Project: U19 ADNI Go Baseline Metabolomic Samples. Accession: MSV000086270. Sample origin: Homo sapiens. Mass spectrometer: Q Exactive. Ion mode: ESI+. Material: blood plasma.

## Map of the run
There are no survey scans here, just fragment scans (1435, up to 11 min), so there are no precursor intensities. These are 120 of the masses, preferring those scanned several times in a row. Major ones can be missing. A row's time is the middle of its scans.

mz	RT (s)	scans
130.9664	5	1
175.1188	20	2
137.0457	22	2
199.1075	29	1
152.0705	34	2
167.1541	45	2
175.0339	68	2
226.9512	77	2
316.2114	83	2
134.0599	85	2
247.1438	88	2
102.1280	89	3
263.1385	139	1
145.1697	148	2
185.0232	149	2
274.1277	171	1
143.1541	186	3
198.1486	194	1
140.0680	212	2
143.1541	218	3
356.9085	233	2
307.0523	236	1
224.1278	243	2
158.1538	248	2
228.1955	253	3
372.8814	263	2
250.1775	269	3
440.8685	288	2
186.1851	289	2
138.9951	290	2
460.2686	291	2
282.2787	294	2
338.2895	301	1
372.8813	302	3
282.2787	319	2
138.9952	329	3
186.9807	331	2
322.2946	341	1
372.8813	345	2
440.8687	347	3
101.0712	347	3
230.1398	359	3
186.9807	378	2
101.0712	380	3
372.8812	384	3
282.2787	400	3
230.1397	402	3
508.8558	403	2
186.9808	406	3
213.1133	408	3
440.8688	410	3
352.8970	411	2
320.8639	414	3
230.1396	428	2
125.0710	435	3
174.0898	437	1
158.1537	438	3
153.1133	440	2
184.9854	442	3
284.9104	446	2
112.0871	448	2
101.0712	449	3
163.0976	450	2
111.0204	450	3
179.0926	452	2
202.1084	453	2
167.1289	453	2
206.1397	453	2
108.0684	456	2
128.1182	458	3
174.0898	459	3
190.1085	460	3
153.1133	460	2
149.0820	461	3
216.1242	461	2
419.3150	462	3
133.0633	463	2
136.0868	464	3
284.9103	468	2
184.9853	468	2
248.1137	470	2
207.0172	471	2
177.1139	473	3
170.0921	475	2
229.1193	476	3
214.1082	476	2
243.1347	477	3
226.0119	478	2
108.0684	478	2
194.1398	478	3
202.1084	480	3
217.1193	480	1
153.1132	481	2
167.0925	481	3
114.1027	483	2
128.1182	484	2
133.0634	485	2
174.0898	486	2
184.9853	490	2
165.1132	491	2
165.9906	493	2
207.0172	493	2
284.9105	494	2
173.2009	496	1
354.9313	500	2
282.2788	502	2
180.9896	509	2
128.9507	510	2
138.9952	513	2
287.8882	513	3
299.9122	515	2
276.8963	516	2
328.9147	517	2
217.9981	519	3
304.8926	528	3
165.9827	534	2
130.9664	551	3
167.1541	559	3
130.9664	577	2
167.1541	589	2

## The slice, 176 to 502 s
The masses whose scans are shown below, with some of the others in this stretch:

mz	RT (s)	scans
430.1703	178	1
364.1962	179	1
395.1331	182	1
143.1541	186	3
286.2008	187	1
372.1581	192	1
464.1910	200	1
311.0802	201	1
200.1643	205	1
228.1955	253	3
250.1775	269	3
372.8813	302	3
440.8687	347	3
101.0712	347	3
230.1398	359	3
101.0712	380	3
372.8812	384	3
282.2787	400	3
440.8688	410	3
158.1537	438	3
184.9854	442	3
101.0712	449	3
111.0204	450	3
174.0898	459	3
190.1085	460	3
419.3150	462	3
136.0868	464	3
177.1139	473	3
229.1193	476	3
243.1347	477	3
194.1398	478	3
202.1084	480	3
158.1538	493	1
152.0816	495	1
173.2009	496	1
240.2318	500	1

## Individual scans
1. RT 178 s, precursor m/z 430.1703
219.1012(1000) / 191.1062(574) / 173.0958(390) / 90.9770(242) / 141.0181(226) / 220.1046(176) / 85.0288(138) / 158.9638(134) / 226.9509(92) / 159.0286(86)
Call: Ion C19H28NO10+, likely [M+NH4]+ of C19H24O10; structure open.
Fragment ions: 219.1012 = C13H15O3+; 191.1062 = C12H15O2+; 173.0958 = C12H13O+; 159.0286 = C6H7O5+; 141.0181 = C6H5O4+; 85.0288 = C4H5O2+
Possible structures for C19H24O10 [M+NH4]+ (probability): CC(Cc1ccc(C(C)C(=O)OC2OC(C(=O)O)C(O)C(O)C2O)cc1)C(=O)O: 0.14; CC(Cc1ccc(C(C)C(=O)O)cc1)C(=O)OC1OC(C(=O)O)C(O)C(O)C1O (in silico): 0.04; other: 0.82

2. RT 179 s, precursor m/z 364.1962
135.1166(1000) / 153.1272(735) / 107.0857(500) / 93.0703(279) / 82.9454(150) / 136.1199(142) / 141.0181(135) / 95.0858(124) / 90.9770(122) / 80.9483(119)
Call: Ion C16H30NO8+, likely [M+NH4]+ of C16H26O8; structure open. Likely class: Organooxygen compounds.
Fragment ions: 153.1272 = C10H17O+; 141.0181 = C6H5O4+; 135.1166 = C10H15+; 107.0857 = C8H11+; 95.0858 = C7H11+; 93.0703 = C7H9+

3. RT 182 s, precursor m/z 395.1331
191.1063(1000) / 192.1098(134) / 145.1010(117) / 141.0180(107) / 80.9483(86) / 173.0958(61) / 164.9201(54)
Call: The ion is C19H23O9+.
Fragment ions: 191.1063 = C12H15O2+; 173.0958 = C12H13O+; 145.1010 = C11H13+; 141.0180 = C6H5O4+
Possible structures for C19H24O10 [M+H-H2O]+ (probability): CC(Cc1ccc(C(C)C(=O)OC2OC(C(=O)O)C(O)C(O)C2O)cc1)C(=O)O: 0.30; other: 0.70

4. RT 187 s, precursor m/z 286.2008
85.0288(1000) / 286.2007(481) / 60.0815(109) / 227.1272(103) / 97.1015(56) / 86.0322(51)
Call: The ion is C15H28NO4+. Likely class: Fatty Acyls.
Fragment ions: 286.2007 = C15H28NO4+ precursor; 227.1272 = C12H19O4+ (C3H9N lost); 97.1015 = C7H13+; 85.0288 = C4H5O2+; 60.0815 = C3H10N+

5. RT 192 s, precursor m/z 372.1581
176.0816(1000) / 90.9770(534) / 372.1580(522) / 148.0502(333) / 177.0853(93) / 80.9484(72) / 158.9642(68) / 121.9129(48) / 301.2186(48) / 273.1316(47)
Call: Best structure, with high confidence: Trazodone, O=c1n(CCCN2CCN(c3cccc(Cl)c3)CC2)nc2ccccn12 (C19H22ClN5O, [M+H]+).
Fragment ions: 372.1580 = C19H23ClN5O+ precursor; 176.0816 = C9H10N3O+ from *CCCn1nc2ccccn2c1=O; 148.0502 = C7H6N3O+ from *Cn1nc2ccccn2c1=O
Possible structures for C19H22ClN5O [M+H]+ (probability): Trazodone, O=c1n(CCCN2CCN(c3cccc(Cl)c3)CC2)nc2ccccn12: 0.97; other: 0.03

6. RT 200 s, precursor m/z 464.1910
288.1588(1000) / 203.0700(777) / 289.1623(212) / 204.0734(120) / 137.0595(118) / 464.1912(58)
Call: Ion C23H30NO9+, likely [M+H]+ of C23H29NO9; structure open. Likely class: Organooxygen compounds.
Fragment ions: 464.1912 = C23H30NO9+ precursor; 288.1588 = C17H22NO3+; 203.0700 = C12H11O3+; 137.0595 = C8H9O2+
Possible structures for C23H29NO9 [M+H]+ (probability): COc1cc(C=CC=CC(=O)N2CCCCC2)ccc1OC1OC(C(=O)O)C(O)C(O)C1O (in silico): 0.21; COc1ccc(C=CC=CC(=O)N2CCCCC2)cc1OC1OC(C(=O)O)C(O)C(O)C1O (in silico): 0.03; other: 0.76

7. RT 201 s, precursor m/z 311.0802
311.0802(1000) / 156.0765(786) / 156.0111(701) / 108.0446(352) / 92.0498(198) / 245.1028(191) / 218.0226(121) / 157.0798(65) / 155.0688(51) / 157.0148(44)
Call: [M+H]+ of Sulfadimethoxine (C12H14N4O4S); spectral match. c1cc(S(=O)(=O)Nc2cc(OC)nc(OC)n2)ccc1N Alternative with the same formula: Sulfadoxine (COc1ncnc(NS(=O)(=O)c2ccc(N)cc2)c1OC).
Fragment ions: 311.0802 = C12H15N4O4S+ precursor; 245.1028 = C12H13N4O2+ (H2O2S lost); 218.0226 = C6H8N3O4S+ (C6H7N lost); 156.0765 = C6H10N3O2+; 156.0111 = C6H6NO2S+; 108.0446 = C6H6NO+; 92.0498 = C6H6N+

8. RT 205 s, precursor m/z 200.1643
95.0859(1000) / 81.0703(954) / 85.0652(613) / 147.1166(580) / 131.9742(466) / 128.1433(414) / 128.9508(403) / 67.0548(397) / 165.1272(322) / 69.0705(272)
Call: The ion is C11H22NO2+.
Fragment ions: 165.1272 = C11H17O+ (H2O + NH3 lost); 147.1166 = C11H15+ (2 H2O + NH3 lost); 95.0859 = C7H11+; 85.0652 = C5H9O+; 81.0703 = C6H9+; 69.0705 = C5H9+; 67.0548 = C5H7+

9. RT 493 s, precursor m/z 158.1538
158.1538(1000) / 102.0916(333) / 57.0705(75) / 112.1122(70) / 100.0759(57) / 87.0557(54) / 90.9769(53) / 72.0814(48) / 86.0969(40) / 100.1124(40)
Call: The ion is C9H20NO+.
Fragment ions: 158.1538 = C9H20NO+ precursor; 112.1122 = C7H14N+ (C2H6O lost); 102.0916 = C5H12NO+ (C4H8 lost); 100.1124 = C6H14N+ (C3H6O lost); 100.0759 = C5H10NO+ (C4H10 lost); 86.0969 = C5H12N+ (C4H8O lost); 72.0814 = C4H10N+ (C5H10O lost); 57.0705 = C4H9+

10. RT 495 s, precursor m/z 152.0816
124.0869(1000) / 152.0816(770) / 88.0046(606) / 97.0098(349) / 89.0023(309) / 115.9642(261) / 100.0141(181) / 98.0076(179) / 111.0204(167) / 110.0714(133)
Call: The ion is C7H10N3O+.
Fragment ions: 152.0816 = C7H10N3O+ precursor; 124.0869 = C6H10N3+ (CO lost); 110.0714 = C5H8N3+ (C2H2O lost)
Possible structures (probability): 1-Methyl-L-histidine, Cn1cnc(CC(N)C(=O)O)c1 as [M+H-H2O]+: 0.28; N-Methylhistidine, CNC(Cc1cnc[nH]1)C(=O)O as [M+H-H2O]+: 0.08; 3-methylhistidine, C[n+]1c[nH]cc1CC(N)C(=O)O as [M+H-H2O]+: 0.04; other: 0.60

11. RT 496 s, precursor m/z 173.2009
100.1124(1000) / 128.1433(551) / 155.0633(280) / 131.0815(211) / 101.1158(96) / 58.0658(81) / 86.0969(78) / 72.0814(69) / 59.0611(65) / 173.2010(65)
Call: Ion C10H25N2+, likely [M+H]+ of C10H24N2; structure open.
Fragment ions: 173.2010 = C10H25N2+ precursor; 128.1433 = C8H18N+ (C2H7N lost); 100.1124 = C6H14N+ (C4H11N lost); 86.0969 = C5H12N+ (C5H13N lost); 72.0814 = C4H10N+; 59.0611 = C2H7N2+; 58.0658 = C3H8N+

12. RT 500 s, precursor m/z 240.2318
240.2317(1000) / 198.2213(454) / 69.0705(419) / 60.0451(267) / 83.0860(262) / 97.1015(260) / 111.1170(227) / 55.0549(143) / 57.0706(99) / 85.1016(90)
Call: The ion is C15H30NO+.
Fragment ions: 240.2317 = C15H30NO+ precursor; 198.2213 = C13H28N+ (C2H2O lost); 111.1170 = C8H15+; 97.1015 = C7H13+; 85.1016 = C6H13+; 83.0860 = C6H11+; 69.0705 = C5H9+; 60.0451 = C2H6NO+; 57.0706 = C4H9+; 55.0549 = C4H7+

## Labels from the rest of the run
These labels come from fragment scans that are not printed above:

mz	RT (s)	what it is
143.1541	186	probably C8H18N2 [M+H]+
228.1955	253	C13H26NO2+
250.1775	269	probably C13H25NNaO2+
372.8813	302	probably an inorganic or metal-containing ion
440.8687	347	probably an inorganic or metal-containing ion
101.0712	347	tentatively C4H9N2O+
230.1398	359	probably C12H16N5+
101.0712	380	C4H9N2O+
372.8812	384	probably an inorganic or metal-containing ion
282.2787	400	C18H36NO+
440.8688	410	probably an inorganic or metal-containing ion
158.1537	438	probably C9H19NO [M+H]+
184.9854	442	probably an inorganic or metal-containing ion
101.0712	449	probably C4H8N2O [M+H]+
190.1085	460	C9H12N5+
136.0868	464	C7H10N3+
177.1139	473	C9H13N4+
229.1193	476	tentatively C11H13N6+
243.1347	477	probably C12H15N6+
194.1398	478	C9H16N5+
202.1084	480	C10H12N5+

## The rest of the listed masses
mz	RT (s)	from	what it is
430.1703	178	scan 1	probably C19H24O10 [M+NH4]+
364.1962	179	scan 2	probably C16H26O8 [M+NH4]+
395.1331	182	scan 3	C19H23O9+
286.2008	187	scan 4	C15H28NO4+
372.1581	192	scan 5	Trazodone, C19H22ClN5O [M+H]+
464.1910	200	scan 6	probably C23H29NO9 [M+H]+
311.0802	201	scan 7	putatively Sulfadimethoxine or an isomer, C12H14N4O4S [M+H]+, often an added standard
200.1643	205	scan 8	C11H22NO2+
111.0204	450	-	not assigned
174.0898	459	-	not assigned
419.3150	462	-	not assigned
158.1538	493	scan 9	C9H20NO+
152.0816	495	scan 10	C7H10N3O+
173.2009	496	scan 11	probably C10H24N2 [M+H]+
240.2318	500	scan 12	C15H30NO+